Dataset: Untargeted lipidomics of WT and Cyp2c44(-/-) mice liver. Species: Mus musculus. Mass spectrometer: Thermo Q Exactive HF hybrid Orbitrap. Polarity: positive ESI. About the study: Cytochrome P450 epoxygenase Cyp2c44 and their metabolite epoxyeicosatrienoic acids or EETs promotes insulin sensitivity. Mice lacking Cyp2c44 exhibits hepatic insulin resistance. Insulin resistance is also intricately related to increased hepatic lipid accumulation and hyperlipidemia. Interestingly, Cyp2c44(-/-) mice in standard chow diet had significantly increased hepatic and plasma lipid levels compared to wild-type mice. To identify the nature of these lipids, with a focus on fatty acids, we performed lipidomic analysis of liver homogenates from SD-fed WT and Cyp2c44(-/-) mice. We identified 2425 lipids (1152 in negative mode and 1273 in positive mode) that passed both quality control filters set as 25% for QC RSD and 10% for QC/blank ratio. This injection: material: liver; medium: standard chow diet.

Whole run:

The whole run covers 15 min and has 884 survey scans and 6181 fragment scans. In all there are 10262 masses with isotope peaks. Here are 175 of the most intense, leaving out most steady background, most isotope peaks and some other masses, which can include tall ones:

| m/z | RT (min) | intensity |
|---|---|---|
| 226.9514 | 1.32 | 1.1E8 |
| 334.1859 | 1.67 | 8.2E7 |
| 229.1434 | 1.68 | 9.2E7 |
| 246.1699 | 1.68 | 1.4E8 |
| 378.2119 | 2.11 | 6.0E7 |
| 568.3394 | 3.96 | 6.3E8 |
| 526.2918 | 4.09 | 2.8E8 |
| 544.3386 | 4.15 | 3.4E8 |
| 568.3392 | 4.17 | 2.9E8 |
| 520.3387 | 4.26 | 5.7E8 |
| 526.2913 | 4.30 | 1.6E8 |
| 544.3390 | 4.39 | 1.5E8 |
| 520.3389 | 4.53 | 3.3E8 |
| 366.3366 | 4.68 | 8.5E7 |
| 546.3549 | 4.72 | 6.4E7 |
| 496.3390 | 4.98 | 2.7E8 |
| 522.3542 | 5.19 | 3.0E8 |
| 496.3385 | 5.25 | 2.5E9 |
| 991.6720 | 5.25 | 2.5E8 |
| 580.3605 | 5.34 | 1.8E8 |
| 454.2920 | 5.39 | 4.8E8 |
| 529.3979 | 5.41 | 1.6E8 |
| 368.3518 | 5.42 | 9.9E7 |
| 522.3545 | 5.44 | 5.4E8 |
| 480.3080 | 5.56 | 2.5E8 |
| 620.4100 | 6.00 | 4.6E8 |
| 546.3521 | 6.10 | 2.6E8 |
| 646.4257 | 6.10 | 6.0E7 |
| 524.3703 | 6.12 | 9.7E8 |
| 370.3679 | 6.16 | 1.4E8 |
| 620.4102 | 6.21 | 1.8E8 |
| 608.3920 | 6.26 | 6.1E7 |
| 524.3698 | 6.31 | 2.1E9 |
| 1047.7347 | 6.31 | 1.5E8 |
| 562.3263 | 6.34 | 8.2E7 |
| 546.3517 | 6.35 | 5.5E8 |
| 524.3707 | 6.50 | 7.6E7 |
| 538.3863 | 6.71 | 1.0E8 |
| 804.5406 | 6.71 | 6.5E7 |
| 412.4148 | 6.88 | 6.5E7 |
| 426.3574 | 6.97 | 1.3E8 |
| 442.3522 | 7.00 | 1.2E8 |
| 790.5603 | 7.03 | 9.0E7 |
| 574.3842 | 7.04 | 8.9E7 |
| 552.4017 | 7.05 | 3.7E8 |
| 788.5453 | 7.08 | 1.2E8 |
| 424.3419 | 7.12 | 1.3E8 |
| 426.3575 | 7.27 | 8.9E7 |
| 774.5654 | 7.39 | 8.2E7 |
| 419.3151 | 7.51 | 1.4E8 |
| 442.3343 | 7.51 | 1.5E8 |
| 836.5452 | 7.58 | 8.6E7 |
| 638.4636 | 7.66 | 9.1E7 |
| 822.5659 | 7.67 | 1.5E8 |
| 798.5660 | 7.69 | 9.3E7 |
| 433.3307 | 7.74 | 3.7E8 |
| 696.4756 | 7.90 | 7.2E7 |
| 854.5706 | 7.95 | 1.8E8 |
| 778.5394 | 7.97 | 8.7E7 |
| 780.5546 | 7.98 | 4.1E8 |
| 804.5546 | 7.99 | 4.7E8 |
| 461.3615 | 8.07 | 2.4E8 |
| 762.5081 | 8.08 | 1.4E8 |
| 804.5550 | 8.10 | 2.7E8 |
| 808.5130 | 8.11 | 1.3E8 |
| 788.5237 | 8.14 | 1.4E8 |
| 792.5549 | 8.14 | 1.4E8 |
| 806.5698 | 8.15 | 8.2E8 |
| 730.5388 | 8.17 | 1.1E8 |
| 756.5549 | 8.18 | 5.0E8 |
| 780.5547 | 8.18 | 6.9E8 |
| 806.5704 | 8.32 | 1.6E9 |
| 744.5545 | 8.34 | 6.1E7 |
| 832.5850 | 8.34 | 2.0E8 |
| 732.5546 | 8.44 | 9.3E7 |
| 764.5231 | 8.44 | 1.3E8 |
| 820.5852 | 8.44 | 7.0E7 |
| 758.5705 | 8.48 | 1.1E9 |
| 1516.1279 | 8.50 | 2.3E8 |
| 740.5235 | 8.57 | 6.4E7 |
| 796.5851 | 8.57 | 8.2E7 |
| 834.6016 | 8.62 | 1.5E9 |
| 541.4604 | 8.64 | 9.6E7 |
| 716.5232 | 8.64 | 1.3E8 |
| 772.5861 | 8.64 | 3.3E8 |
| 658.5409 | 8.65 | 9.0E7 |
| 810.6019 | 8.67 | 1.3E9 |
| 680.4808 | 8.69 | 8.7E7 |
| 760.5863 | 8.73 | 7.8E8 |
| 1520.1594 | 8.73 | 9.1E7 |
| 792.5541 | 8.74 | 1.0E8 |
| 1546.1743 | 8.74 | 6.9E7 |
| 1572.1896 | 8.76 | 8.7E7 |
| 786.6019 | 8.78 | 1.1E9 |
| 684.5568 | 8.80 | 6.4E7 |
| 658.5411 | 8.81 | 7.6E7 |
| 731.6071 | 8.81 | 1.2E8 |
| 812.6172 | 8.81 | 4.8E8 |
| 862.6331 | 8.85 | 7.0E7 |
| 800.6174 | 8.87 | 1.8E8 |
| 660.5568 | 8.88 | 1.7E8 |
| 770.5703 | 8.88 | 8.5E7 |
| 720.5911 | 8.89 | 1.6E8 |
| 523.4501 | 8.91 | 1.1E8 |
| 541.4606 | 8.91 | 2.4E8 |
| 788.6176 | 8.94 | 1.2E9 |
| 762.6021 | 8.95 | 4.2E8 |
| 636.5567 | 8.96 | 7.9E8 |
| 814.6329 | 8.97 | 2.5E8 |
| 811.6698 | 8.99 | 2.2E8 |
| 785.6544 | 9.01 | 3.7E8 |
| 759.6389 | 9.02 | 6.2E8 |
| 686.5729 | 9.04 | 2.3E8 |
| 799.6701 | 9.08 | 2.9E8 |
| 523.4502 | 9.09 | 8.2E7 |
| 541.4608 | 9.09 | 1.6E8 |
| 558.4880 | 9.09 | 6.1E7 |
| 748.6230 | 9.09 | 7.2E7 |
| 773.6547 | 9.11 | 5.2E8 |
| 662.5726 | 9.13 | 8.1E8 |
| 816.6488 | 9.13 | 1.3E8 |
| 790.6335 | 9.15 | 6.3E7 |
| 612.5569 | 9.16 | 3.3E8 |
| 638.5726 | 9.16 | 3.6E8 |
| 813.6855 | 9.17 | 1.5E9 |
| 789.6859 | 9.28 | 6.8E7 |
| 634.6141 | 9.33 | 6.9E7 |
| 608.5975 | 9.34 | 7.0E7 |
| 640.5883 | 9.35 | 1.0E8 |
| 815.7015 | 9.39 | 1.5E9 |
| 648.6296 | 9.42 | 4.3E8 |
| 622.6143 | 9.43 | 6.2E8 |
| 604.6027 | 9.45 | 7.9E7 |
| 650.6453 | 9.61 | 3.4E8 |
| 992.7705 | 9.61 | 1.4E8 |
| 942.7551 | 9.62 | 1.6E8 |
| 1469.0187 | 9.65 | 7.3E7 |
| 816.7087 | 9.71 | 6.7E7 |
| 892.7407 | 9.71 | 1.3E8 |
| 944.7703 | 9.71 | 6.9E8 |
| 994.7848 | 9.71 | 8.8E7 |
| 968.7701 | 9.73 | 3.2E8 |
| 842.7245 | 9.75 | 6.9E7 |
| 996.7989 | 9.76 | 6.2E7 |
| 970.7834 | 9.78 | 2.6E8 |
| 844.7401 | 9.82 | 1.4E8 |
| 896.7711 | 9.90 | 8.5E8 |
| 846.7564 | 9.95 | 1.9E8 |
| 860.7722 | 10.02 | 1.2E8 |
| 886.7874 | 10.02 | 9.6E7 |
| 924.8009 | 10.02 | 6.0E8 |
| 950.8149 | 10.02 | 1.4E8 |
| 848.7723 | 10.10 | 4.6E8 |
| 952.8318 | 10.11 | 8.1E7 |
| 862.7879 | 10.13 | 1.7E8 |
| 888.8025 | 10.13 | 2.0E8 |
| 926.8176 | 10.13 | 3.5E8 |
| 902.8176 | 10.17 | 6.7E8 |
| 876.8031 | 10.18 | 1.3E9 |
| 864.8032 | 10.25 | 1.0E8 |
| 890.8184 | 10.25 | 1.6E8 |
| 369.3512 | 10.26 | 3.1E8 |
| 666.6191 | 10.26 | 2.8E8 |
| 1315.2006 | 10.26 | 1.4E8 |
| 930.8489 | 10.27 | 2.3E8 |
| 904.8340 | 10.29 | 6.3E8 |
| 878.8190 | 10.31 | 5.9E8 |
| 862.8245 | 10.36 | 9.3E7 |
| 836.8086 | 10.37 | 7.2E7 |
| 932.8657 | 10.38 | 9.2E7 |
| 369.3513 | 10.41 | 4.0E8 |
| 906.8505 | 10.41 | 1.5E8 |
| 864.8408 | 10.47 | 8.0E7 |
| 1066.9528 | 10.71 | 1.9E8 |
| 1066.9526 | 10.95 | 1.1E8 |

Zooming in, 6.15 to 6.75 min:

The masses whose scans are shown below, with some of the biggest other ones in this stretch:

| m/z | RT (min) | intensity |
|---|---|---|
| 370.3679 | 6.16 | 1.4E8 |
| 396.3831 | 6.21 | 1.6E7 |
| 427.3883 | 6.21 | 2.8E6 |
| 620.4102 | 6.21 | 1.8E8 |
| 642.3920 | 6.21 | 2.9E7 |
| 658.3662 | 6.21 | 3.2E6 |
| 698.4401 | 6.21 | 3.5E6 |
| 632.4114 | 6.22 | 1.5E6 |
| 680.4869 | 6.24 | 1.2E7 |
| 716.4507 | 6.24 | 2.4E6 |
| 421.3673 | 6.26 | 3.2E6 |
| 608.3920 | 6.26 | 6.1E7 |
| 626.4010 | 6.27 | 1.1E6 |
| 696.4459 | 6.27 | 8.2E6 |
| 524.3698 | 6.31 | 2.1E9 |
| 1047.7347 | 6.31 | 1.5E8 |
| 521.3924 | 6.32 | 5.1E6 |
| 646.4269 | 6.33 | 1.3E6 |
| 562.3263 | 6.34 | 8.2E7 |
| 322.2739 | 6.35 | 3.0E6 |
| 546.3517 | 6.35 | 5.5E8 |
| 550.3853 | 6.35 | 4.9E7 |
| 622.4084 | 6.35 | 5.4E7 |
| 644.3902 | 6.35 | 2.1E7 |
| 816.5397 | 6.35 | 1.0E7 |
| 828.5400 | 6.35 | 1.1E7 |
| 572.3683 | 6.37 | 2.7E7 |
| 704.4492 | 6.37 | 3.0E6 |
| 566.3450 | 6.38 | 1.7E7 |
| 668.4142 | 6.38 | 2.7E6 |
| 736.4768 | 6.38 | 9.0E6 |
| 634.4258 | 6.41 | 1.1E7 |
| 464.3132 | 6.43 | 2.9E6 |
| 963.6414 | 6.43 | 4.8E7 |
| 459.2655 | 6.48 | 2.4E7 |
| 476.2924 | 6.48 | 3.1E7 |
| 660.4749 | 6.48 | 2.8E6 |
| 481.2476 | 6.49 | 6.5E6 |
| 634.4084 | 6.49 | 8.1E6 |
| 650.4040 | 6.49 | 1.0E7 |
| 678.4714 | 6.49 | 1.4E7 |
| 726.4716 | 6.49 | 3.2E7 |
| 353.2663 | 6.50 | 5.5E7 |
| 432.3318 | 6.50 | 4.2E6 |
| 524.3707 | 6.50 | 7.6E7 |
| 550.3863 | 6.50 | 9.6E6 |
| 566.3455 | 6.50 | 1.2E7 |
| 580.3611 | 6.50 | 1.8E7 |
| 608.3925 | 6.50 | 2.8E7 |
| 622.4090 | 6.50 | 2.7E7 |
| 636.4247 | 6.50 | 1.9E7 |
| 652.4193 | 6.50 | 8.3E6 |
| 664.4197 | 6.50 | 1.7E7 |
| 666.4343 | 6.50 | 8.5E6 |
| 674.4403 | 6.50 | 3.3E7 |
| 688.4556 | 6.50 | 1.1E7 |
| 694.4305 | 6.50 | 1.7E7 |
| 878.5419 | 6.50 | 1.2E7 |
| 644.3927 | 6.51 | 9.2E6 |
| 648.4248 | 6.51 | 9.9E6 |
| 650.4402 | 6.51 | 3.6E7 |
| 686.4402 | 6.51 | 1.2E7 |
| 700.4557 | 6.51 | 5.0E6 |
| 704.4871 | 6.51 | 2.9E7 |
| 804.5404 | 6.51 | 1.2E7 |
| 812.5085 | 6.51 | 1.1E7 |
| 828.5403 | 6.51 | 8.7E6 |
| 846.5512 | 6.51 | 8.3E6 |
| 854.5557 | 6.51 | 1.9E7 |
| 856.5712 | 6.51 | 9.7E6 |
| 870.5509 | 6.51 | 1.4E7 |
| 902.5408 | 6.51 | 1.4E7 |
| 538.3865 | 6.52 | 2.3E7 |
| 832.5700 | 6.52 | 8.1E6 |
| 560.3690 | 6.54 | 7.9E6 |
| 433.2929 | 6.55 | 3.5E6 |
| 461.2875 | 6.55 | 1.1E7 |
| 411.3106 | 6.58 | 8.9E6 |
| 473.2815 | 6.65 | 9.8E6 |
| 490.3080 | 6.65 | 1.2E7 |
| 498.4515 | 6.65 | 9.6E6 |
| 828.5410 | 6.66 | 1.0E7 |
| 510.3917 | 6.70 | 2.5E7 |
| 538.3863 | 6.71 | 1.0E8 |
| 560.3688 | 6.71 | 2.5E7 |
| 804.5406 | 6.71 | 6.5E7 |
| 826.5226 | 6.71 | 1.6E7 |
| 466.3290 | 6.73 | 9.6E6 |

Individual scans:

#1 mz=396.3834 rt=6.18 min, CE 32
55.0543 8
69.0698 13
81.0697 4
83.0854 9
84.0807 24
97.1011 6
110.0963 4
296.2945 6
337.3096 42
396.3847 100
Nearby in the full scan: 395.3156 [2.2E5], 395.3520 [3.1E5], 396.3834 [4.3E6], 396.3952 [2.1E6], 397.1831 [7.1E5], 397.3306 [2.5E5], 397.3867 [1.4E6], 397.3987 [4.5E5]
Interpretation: C25H50NO2+; most likely C25H50NO2 as [M]+. No structure assigned.
Peak formulas, by exact mass:
m/z 396.3847 precursor
m/z 337.3096 C22H41O2+ (loss of C3H9N)
m/z 296.2945 C19H38NO+
m/z 110.0963 C7H12N+
m/z 97.1011 C7H13+
m/z 84.0807 C5H10N+
m/z 83.0854 C6H11+
m/z 81.0697 C6H9+
m/z 69.0698 C5H9+
m/z 55.0543 C4H7+

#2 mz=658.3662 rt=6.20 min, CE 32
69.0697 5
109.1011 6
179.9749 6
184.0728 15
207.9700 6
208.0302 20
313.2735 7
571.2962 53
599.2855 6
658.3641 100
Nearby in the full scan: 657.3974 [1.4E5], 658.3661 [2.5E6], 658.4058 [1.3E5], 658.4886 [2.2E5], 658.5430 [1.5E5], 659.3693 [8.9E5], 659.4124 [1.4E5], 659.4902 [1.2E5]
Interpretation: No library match. No formula scored well. Fragments with one fitting formula: 109.1011 C8H13+, 69.0697 C5H9+.

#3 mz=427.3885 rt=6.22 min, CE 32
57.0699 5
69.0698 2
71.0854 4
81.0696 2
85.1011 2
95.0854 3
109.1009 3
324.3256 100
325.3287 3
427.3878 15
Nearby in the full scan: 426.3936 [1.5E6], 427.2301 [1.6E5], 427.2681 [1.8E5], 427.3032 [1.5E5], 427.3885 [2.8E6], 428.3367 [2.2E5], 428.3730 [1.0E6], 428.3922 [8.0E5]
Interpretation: Tentatively carboxymethyl-dimethyl-[3-(octadecanoylamino)propyl]azanium, CCCCCCCCCCCCCCCCCC(=O)NCCC[N+](C)(C)CC(=O)[O-] or a related isomer (C25H50N2O3, [M+H]+). Likely class: Carboxylic acids and derivatives.
Peak formulas, by exact mass:
m/z 427.3878 precursor
m/z 324.3256 C21H42NO+
m/z 71.0854 C5H11+
m/z 57.0699 C4H9+

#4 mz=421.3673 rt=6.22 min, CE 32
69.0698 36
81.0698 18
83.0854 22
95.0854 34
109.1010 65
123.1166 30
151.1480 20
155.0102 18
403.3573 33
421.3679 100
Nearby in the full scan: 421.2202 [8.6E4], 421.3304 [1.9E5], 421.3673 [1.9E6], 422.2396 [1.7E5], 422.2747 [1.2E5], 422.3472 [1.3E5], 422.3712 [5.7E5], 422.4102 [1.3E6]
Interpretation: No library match. No formula scored well. Precursor loses H2O to 403.3573. Fragments with one fitting formula: 151.1480 C11H19+, 109.1010 C8H13+, 95.0854 C7H11+, 83.0854 C6H11+, 81.0698 C6H9+, 69.0698 C5H9+.

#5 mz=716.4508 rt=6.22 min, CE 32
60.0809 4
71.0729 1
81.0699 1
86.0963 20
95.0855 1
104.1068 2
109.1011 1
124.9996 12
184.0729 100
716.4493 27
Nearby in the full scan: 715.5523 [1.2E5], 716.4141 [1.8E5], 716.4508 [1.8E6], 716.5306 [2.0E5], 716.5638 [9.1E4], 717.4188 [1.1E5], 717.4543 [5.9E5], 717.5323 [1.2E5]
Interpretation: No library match. Formula candidates: C37H67NO10P+ 0.39. Fragments with one fitting formula: 86.0963 C5H12N+.

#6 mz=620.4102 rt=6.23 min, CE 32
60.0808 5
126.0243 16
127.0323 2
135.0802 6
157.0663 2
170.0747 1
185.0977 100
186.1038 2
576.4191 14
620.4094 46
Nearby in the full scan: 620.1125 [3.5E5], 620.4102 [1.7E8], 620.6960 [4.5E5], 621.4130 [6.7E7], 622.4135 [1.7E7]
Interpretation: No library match. No formula scored well. Precursor loses CO2 to 576.4191. Fragments with one fitting formula: 60.0808 C3H10N+.

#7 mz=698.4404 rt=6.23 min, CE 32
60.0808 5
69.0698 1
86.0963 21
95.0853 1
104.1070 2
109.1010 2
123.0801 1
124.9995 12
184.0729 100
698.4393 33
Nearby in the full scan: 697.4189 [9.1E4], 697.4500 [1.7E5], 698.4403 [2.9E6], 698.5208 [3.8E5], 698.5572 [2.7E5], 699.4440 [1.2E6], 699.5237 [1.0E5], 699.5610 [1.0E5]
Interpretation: Ion formula probably C35H66NNaO9P+. Another ion of the same compound would help confirm this.
Peak formulas, by exact mass:
m/z 698.4393 precursor
m/z 86.0963 C5H12N+
m/z 60.0808 C3H10N+

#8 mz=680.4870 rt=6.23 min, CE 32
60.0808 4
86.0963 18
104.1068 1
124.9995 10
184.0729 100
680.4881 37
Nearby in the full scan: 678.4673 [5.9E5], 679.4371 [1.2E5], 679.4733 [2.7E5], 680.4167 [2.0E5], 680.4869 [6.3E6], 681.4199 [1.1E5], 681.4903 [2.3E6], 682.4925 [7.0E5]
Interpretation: Ion formula probably C35H71NO9P+. Likely class: Glycerophospholipids.
Peak formulas, by exact mass:
m/z 680.4881 precursor
m/z 184.0729 C5H15NO4P+
m/z 124.9995 C2H6O4P+
m/z 86.0963 C5H12N+

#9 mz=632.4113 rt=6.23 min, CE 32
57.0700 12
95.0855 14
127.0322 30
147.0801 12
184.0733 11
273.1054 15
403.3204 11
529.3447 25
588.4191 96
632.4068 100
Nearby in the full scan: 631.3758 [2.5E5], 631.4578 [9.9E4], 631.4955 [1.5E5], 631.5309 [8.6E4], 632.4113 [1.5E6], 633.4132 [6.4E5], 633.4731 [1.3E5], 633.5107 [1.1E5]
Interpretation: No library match. No formula scored well. Precursor loses CO2 to 588.4191. Fragments with one fitting formula: 95.0855 C7H11+, 57.0700 C4H9+.

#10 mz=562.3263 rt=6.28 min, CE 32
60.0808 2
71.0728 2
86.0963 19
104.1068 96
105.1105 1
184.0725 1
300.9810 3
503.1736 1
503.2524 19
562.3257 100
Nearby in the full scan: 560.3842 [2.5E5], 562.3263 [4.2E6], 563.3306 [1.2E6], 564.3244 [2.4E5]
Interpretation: A weak lead: LPC 18:0, C26H54NO7P, [M+K]+.
Peak formulas, by exact mass:
m/z 562.3257 precursor
m/z 503.2524 C23H45KO7P+ (loss of C3H9N)
m/z 104.1068 C5H14NO+
m/z 86.0963 C5H12N+

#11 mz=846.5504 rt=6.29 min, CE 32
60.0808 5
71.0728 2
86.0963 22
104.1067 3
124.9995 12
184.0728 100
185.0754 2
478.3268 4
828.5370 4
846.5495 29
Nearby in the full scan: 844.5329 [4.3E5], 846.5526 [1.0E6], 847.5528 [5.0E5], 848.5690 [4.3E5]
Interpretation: A weak lead: PC 36:4;O4, C44H80NO12P, [M+H]+.
Peak formulas, by exact mass:
m/z 846.5495 precursor
m/z 828.5370 C44H79NO11P+ (loss of H2O)
m/z 184.0728 C5H15NO4P+
m/z 124.9995 C2H6O4P+
m/z 86.0963 C5H12N+
m/z 60.0808 C3H10N+

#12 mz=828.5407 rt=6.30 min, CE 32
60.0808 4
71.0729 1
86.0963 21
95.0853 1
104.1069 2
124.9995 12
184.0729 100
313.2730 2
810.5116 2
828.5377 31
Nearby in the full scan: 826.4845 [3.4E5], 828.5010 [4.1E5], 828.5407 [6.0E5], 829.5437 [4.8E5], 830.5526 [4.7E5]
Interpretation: Ion formula probably C44H79NO11P+. Likely class: Glycerophospholipids.
Peak formulas, by exact mass:
m/z 828.5377 precursor
m/z 184.0729 C5H15NO4P+
m/z 124.9995 C2H6O4P+
m/z 86.0963 C5H12N+
m/z 60.0808 C3H10N+

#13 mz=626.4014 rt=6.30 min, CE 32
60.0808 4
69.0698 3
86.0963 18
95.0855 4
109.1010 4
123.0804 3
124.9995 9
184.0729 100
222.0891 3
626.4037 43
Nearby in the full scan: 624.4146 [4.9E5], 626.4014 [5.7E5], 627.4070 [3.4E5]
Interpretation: Ion formula probably C30H61NO10P+. Another ion of the same compound would help confirm this.
Peak formulas, by exact mass:
m/z 626.4037 precursor
m/z 184.0729 C5H15NO4P+
m/z 124.9995 C2H6O4P+
m/z 109.1010 C8H13+
m/z 95.0855 C7H11+
m/z 86.0963 C5H12N+

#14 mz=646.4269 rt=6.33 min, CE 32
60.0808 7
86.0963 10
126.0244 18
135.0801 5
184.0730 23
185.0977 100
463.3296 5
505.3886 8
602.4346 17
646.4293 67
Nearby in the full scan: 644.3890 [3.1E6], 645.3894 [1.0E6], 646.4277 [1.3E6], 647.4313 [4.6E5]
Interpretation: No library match. No formula scored well. Precursor loses CO2 to 602.4346. Fragments with one fitting formula: 86.0963 C5H12N+, 60.0808 C3H10N+.

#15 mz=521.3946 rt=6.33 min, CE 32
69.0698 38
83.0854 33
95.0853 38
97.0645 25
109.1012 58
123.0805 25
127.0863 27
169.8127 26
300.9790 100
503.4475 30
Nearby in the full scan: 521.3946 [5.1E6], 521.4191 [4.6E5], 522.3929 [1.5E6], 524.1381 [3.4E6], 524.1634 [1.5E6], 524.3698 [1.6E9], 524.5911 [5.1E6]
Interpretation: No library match. No formula scored well. Fragments with one fitting formula: 109.1012 C8H13+, 95.0853 C7H11+, 83.0854 C6H11+, 69.0698 C5H9+.

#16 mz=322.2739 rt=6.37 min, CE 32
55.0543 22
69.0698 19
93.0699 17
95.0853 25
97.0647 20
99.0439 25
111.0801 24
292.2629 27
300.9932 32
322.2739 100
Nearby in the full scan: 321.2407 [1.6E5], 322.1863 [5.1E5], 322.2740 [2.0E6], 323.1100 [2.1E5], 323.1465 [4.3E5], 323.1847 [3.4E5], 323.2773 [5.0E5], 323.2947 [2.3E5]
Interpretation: The ion is C20H36NO2+. A better scan would help confirm this.
Peak formulas, by exact mass:
m/z 322.2739 precursor
m/z 292.2629 C19H34NO+ (loss of CH2O)
m/z 111.0801 C7H11O+
m/z 99.0439 C5H7O2+
m/z 97.0647 C6H9O+
m/z 95.0853 C7H11+
m/z 93.0699 C7H9+
m/z 69.0698 C5H9+
m/z 55.0543 C4H7+

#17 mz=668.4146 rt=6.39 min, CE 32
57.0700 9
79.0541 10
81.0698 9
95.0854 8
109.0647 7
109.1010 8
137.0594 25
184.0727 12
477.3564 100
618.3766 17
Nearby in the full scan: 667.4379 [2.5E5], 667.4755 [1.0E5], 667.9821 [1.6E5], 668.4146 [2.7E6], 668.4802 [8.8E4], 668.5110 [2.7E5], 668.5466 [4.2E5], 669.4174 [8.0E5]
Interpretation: Ion formula probably C32H63NO11P+. Another ion of the same compound would help confirm this.
Peak formulas, by exact mass:
m/z 618.3766 C31H57NO9P+
m/z 477.3564 C29H49O5+
m/z 184.0727 C5H15NO4P+
m/z 137.0594 C8H9O2+
m/z 109.1010 C8H13+
m/z 109.0647 C7H9O+
m/z 95.0854 C7H11+
m/z 81.0698 C6H9+
m/z 79.0541 C6H7+
m/z 57.0700 C4H9+

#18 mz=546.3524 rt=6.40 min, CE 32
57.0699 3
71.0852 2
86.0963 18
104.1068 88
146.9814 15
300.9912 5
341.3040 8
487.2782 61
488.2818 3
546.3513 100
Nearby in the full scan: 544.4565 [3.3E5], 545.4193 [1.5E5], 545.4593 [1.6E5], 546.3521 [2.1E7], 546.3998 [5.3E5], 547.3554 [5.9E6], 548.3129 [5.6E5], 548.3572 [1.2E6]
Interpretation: Elutes with scan 10, and together they fit one molecule, C26H54NO7P, as [M+K]+ there and [M+Na]+ here. So this ion is probably C26H54NNaO7P+.
Peak formulas, by exact mass:
m/z 546.3513 precursor
m/z 487.2782 C23H45NaO7P+ (loss of C3H9N)
m/z 341.3040 C21H41O3+
m/z 146.9814 C2H5NaO4P+
m/z 104.1068 C5H14NO+
m/z 86.0963 C5H12N+

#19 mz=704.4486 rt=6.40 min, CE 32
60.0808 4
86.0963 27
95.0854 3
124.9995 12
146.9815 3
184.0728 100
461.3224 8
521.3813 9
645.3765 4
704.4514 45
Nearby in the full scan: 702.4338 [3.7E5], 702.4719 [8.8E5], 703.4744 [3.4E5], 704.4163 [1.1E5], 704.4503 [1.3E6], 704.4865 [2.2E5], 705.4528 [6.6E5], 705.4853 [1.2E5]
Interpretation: A weak lead: PC 28:3;O2, C36H66NO10P, [M+H]+.
Peak formulas, by exact mass:
m/z 704.4514 precursor
m/z 521.3813 C31H53O6+
m/z 461.3224 C28H45O5+
m/z 184.0728 C5H15NO4P+
m/z 124.9995 C2H6O4P+
m/z 86.0963 C5H12N+
m/z 60.0808 C3H10N+

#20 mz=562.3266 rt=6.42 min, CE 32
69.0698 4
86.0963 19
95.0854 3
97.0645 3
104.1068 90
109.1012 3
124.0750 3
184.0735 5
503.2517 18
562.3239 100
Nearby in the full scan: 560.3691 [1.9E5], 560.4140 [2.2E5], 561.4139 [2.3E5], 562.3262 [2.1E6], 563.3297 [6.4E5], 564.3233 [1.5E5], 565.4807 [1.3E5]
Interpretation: A weak lead: LPC 18:0, C26H54NO7P, [M+K]+.
Peak formulas, by exact mass:
m/z 562.3239 precursor
m/z 503.2517 C23H45KO7P+ (loss of C3H9N)
m/z 104.1068 C5H14NO+
m/z 86.0963 C5H12N+
m/z 69.0698 C5H9+

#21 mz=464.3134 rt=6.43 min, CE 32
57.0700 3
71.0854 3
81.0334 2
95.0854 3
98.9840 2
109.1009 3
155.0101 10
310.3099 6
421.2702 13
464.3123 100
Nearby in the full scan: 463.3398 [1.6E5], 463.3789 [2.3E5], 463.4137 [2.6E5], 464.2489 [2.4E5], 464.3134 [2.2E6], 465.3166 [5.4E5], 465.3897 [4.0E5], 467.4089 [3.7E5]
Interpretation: Ion formula probably C23H47NO6P+.
Peak formulas, by exact mass:
m/z 464.3123 precursor
m/z 421.2702 C21H42O6P+ (loss of C2H5N)
m/z 310.3099 C20H40NO+
m/z 155.0101 C3H8O5P+
m/z 109.1009 C8H13+
m/z 98.9840 H4O4P+
m/z 95.0854 C7H11+
m/z 81.0334 C5H5O+
m/z 71.0854 C5H11+
m/z 57.0700 C4H9+

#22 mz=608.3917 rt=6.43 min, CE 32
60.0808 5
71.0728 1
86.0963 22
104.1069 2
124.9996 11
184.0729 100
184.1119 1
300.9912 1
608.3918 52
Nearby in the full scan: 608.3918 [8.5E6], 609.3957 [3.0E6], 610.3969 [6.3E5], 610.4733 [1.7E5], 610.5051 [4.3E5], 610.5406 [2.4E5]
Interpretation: A weak lead: PC 22:1;O, C30H58NO9P, [M+H]+.
Peak formulas, by exact mass:
m/z 608.3918 precursor
m/z 184.0729 C5H15NO4P+
m/z 124.9996 C2H6O4P+
m/z 86.0963 C5H12N+
m/z 60.0808 C3H10N+

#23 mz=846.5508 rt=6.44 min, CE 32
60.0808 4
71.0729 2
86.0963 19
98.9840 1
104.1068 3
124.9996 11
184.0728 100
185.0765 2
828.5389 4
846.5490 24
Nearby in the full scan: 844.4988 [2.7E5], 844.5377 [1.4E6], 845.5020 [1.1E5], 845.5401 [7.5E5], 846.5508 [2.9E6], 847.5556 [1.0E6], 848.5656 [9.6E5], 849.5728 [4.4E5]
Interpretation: A weak lead: PC 36:4;O4, C44H80NO12P, [M+H]+.
Peak formulas, by exact mass:
m/z 846.5490 precursor
m/z 828.5389 C44H79NO11P+ (loss of H2O)
m/z 184.0728 C5H15NO4P+
m/z 124.9996 C2H6O4P+
m/z 86.0963 C5H12N+
m/z 60.0808 C3H10N+

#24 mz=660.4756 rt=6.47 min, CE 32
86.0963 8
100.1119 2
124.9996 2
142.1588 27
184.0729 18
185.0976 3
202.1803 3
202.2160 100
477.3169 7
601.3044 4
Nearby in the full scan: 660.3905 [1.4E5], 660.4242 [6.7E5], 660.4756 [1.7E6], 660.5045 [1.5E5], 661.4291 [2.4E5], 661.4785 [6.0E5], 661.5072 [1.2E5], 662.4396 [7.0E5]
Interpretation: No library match. No formula scored well. Fragments with one fitting formula: 142.1588 C9H20N+, 86.0963 C5H12N+.

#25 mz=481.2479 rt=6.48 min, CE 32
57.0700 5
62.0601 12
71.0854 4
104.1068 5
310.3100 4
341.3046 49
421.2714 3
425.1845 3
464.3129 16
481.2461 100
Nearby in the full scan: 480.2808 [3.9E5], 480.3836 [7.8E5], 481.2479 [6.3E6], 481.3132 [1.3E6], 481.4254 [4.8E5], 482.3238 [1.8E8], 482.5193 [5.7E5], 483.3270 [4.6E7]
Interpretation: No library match. No formula scored well. Fragments with one fitting formula: 104.1068 C5H14NO+, 71.0854 C5H11+, 62.0601 C2H8NO+, 57.0700 C4H9+.

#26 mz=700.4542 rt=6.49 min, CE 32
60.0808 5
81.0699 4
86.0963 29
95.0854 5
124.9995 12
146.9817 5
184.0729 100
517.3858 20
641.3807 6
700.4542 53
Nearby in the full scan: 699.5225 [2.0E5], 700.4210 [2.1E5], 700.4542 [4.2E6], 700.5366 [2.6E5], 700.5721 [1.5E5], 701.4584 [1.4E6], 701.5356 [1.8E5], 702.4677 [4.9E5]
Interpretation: The ion is C35H68NNaO9P+. Likely class: Glycerophospholipids. A better scan would help confirm this.
Peak formulas, by exact mass:
m/z 700.4542 precursor
m/z 641.3807 C32H59NaO9P+ (loss of C3H9N)
m/z 146.9817 C2H5NaO4P+
m/z 95.0854 C7H11+
m/z 86.0963 C5H12N+
m/z 60.0808 C3H10N+

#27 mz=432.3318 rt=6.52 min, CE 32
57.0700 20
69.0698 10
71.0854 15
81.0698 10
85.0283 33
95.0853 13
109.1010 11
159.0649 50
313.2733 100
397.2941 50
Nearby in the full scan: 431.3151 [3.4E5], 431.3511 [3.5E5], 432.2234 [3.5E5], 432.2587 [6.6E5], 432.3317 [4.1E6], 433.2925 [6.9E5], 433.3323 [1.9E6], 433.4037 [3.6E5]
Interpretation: Ion formula probably C23H46NO6+.
Peak formulas, by exact mass:
m/z 397.2941 C23H41O5+ (loss of H2O + NH3)
m/z 313.2733 C19H37O3+
m/z 159.0649 C7H11O4+
m/z 109.1010 C8H13+
m/z 95.0853 C7H11+
m/z 85.0283 C4H5O2+
m/z 81.0698 C6H9+
m/z 71.0854 C5H11+
m/z 69.0698 C5H9+
m/z 57.0700 C4H9+

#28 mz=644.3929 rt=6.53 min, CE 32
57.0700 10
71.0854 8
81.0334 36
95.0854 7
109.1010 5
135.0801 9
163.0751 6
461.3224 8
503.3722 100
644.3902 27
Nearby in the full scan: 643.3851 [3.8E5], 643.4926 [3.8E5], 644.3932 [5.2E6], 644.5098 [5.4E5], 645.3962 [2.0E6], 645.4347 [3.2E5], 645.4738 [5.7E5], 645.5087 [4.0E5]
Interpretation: The ion is C31H60NNaO9P+. Likely class: Glycerophospholipids. A better scan would help confirm this.
Peak formulas, by exact mass:
m/z 644.3902 precursor
m/z 461.3224 C26H46NaO5+
m/z 163.0751 C10H11O2+
m/z 135.0801 C9H11O+
m/z 109.1010 C8H13+
m/z 95.0854 C7H11+
m/z 81.0334 C5H5O+
m/z 71.0854 C5H11+
m/z 57.0700 C4H9+

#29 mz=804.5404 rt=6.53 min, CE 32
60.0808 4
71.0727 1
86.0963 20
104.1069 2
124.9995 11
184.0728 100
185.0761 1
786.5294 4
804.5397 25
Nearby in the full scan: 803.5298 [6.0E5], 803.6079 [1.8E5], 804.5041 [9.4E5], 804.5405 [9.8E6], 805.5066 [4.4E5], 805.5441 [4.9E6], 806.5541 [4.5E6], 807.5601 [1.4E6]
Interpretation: Ion formula probably C42H79NO11P+. Another ion of the same compound would help confirm this.
Peak formulas, by exact mass:
m/z 804.5397 precursor
m/z 786.5294 C42H77NO10P+ (loss of H2O)
m/z 184.0728 C5H15NO4P+
m/z 124.9995 C2H6O4P+
m/z 86.0963 C5H12N+
m/z 60.0808 C3H10N+

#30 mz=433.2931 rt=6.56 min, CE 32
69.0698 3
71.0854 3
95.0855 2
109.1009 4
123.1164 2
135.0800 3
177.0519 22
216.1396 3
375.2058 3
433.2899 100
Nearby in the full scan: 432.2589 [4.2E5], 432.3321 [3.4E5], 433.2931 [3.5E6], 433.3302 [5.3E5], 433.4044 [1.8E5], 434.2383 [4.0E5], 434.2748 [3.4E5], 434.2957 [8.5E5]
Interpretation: Ion formula probably C24H42NaO5+. Another ion of the same compound would help confirm this.
Peak formulas, by exact mass:
m/z 433.2899 precursor
m/z 177.0519 C8H10NaO3+
m/z 135.0800 C9H11O+
m/z 109.1009 C8H13+
m/z 95.0855 C7H11+
m/z 71.0854 C5H11+
m/z 69.0698 C5H9+

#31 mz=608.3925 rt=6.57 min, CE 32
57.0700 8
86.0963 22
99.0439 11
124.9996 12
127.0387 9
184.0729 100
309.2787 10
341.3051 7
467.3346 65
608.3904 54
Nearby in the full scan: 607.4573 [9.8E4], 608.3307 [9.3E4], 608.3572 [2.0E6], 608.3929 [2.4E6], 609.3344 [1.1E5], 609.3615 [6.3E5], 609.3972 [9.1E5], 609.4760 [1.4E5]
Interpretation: Ion formula probably C30H59NO9P+. Likely class: Glycerophospholipids.
Peak formulas, by exact mass:
m/z 608.3904 precursor
m/z 467.3346 C27H47O6+
m/z 341.3051 C21H41O3+
m/z 309.2787 C20H37O2+
m/z 184.0729 C5H15NO4P+
m/z 127.0387 C6H7O3+
m/z 124.9996 C2H6O4P+
m/z 99.0439 C5H7O2+
m/z 86.0963 C5H12N+
m/z 57.0700 C4H9+

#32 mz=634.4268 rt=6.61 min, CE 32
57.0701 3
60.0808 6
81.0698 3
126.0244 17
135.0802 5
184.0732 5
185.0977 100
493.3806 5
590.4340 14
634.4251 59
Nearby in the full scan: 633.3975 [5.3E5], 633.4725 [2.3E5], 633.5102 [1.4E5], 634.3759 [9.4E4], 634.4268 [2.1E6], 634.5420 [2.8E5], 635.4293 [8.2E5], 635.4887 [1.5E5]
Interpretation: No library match. No formula scored well. Precursor loses CO2 to 590.4340. Fragments with one fitting formula: 60.0808 C3H10N+.

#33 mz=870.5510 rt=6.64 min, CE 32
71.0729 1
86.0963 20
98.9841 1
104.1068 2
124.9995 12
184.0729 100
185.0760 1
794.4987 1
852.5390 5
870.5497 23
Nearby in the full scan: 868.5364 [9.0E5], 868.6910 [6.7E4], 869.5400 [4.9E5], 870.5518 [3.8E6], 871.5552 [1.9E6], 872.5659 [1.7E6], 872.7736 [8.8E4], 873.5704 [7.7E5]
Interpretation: Ion formula probably C46H81NO12P+.
Structure candidates, most likely first:
CCCCCC(O)C=CC1C(=O)CC(O)C1CCCCCCC(=O)OC(COC(=O)CCCCCCCCc1oc(CCC)c(C)c1C)COP(=O)(O)OCC[N+](C)(C)C as [M+H]+ 0.15
CCCCCC(O)C=CC1C(=O)CC(O)C1CCCCCCC(=O)OCC(COP(=O)(O)OCC[N+](C)(C)C)OC(=O)CCCCCCCCc1oc(CCC)c(C)c1C as [M+H]+ 0.08
CCC=CCC(C=CC1C2CC(OO2)C1CC=CCCCC(=O)OC(COC(=O)CCCCCCCC=CCCCCCCCC)COP(=O)([O-])OCC[N+](C)(C)C)OO as [M+H]+ 0.03
something else 0.74
Peak formulas, by exact mass:
m/z 870.5497 precursor
m/z 852.5390 C46H79NO11P+ (loss of H2O)
m/z 184.0729 C5H15NO4P+
m/z 124.9995 C2H6O4P+
m/z 86.0963 C5H12N+

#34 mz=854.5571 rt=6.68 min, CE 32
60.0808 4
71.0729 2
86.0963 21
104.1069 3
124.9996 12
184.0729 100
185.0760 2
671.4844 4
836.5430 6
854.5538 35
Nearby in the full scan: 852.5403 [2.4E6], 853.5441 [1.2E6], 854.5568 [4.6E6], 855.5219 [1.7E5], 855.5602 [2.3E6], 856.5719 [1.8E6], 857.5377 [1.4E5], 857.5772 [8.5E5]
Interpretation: A weak lead: PC 38:6;O3, C46H80NO11P, [M+H]+.
Peak formulas, by exact mass:
m/z 854.5538 precursor
m/z 836.5430 C46H79NO10P+ (loss of H2O)
m/z 184.0729 C5H15NO4P+
m/z 124.9996 C2H6O4P+
m/z 86.0963 C5H12N+
m/z 60.0808 C3H10N+

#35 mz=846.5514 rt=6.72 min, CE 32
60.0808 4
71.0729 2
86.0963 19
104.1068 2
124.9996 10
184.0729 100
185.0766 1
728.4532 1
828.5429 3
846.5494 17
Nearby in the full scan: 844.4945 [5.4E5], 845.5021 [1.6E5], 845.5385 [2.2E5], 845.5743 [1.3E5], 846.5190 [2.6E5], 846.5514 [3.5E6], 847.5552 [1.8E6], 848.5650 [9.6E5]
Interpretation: A weak lead: PC 36:4;O4, C44H80NO12P, [M+H]+.
Peak formulas, by exact mass:
m/z 846.5494 precursor
m/z 184.0729 C5H15NO4P+
m/z 124.9996 C2H6O4P+
m/z 86.0963 C5H12N+

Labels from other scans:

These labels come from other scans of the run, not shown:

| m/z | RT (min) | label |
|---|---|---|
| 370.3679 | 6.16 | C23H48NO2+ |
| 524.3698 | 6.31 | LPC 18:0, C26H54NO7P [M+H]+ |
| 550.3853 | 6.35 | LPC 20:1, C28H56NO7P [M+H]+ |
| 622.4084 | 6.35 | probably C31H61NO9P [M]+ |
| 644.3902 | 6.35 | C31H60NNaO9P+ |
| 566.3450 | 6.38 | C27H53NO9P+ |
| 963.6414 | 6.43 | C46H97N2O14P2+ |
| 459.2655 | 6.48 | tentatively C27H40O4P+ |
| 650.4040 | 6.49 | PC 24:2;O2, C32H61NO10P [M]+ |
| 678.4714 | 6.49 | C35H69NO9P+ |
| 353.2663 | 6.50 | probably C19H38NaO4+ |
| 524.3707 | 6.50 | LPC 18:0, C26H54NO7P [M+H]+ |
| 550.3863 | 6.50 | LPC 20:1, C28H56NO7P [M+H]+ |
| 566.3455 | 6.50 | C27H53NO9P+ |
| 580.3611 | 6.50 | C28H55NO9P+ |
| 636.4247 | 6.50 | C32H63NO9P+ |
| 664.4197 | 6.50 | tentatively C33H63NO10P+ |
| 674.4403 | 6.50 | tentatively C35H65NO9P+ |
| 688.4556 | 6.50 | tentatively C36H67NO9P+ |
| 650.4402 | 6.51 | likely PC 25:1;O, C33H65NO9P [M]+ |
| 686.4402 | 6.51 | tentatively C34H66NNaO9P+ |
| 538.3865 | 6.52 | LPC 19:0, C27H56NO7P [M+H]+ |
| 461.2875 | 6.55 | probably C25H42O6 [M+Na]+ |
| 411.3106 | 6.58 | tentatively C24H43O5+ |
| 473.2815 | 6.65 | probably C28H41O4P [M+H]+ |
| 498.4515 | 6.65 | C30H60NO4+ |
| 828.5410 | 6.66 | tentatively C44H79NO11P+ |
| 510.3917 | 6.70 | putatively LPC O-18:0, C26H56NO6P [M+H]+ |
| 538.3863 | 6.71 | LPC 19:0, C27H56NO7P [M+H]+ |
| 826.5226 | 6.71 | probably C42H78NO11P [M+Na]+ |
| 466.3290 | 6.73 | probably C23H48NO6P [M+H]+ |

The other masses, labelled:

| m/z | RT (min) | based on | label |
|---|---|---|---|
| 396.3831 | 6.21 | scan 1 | probably C25H50NO2 [M]+ |
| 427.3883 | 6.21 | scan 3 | tentatively carboxymethyl-dimethyl-[3-(octadecanoylamino)propyl]azanium or an isomer, C25H50N2O3 [M+H]+, usually a lab contaminant |
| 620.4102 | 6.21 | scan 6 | unlabelled |
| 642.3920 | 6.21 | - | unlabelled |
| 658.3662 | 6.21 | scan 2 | unlabelled |
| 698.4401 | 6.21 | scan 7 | tentatively C35H66NNaO9P+ |
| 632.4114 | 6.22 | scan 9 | unlabelled |
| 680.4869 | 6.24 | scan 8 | tentatively C35H71NO9P+ |
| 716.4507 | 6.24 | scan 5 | unlabelled |
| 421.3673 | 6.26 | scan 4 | unlabelled |
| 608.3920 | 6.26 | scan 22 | tentatively PC 22:1;O, C30H58NO9P [M+H]+ |
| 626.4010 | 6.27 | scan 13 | tentatively C30H61NO10P+ |
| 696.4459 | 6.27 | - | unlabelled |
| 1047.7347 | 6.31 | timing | probably [2M+H]+ of the molecule that gives 524.3698 (LPC 18:0) |
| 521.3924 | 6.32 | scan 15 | unlabelled |
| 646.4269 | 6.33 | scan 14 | unlabelled |
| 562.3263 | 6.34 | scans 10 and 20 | tentatively LPC 18:0, C26H54NO7P [M+K]+ |
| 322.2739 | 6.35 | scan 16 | probably C20H36NO2+ |
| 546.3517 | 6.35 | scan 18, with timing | probably [M+Na]+ of the molecule that gives 562.3263 (tentatively LPC 18:0) |
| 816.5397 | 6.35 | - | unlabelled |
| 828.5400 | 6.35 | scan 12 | tentatively C44H79NO11P+ |
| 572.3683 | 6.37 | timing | probably [M+Na]+ of the molecule that gives 550.3853 (LPC 20:1) |
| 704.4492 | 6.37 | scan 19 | tentatively PC 28:3;O2, C36H66NO10P [M+H]+ |
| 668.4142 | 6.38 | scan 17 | tentatively C32H63NO11P+ |
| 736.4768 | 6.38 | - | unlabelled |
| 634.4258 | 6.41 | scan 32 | unlabelled |
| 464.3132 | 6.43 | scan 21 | tentatively C23H47NO6P+ |
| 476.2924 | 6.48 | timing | probably [M+NH4]+ of the molecule that gives 459.2655 (tentatively C27H39O4P) |
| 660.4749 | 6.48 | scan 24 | unlabelled |
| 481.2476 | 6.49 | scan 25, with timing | probably [M+Na]+ of the molecule that gives 459.2655 (tentatively C27H39O4P) |
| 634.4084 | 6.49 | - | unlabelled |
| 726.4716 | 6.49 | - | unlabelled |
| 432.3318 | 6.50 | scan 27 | tentatively C23H46NO6+ |
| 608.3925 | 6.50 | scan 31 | tentatively C30H59NO9P+ |
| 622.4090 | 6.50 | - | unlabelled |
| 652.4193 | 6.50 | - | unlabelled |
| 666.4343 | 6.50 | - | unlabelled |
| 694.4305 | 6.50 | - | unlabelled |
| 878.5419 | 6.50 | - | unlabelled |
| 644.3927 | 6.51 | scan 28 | probably C31H60NNaO9P+ |
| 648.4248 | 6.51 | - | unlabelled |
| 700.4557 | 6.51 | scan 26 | probably C35H68NNaO9P+ |
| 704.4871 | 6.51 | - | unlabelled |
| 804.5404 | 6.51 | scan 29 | tentatively C42H79NO11P+ |
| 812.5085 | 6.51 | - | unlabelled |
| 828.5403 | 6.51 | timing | probably [M+H-H2O]+ of the molecule that gives 846.5512 (tentatively PC 36:4;O4) |
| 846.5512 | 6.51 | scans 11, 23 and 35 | tentatively PC 36:4;O4, C44H80NO12P [M+H]+ |
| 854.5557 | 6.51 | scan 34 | tentatively PC 38:6;O3, C46H80NO11P [M+H]+ |
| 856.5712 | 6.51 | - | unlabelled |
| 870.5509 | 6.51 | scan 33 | tentatively C46H81NO12P+ |
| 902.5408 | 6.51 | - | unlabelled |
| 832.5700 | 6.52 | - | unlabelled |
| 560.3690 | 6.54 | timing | probably [M+Na]+ of the molecule that gives 538.3865 (LPC 19:0) |
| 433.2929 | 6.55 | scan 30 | tentatively C24H42NaO5+ |
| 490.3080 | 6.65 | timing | probably [M+NH4]+ of the molecule that gives 473.2815 (C28H41O4P) |
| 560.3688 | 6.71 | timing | probably [M+Na]+ of the molecule that gives 538.3863 (LPC 19:0) |
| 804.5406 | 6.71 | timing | probably [M+H]+ of the molecule that gives 826.5226 (C42H78NO11P) |

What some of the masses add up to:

- At 6.31 min, 2 masses probably come from one molecule, LPC 18:0 (C26H54NO7P): 524.3698 [M+H]+ and 1047.7347 [2M+H]+.
- At 6.34 min, 2 masses probably come from one molecule, tentatively LPC 18:0 (C26H54NO7P): 562.3263 [M+K]+ and 546.3517 [M+Na]+.
- At 6.35 min, 2 masses probably come from one molecule, LPC 20:1 (C28H56NO7P): 550.3853 [M+H]+ and 572.3683 [M+Na]+.
- At 6.48 min, 3 masses probably come from one molecule, C27H39O4P: 459.2655 [M+H]+, 481.2476 [M+Na]+ and 476.2924 [M+NH4]+.
- At 6.51 min, 2 masses probably come from one molecule, tentatively PC 36:4;O4 (C44H80NO12P): 846.5512 [M+H]+ and 828.5403 [M+H-H2O]+.
- At 6.52 min, 2 masses probably come from one molecule, LPC 19:0 (C27H56NO7P): 538.3865 [M+H]+ and 560.3690 [M+Na]+.
- At 6.65 min, 2 masses probably come from one molecule, C28H41O4P: 473.2815 [M+H]+ and 490.3080 [M+NH4]+.
- At 6.71 min, 2 masses probably come from one molecule, LPC 19:0 (C27H56NO7P): 538.3863 [M+H]+ and 560.3688 [M+Na]+.
- At 6.71 min, 2 masses probably come from one molecule, C42H78NO11P: 826.5226 [M+Na]+ and 804.5406 [M+H]+.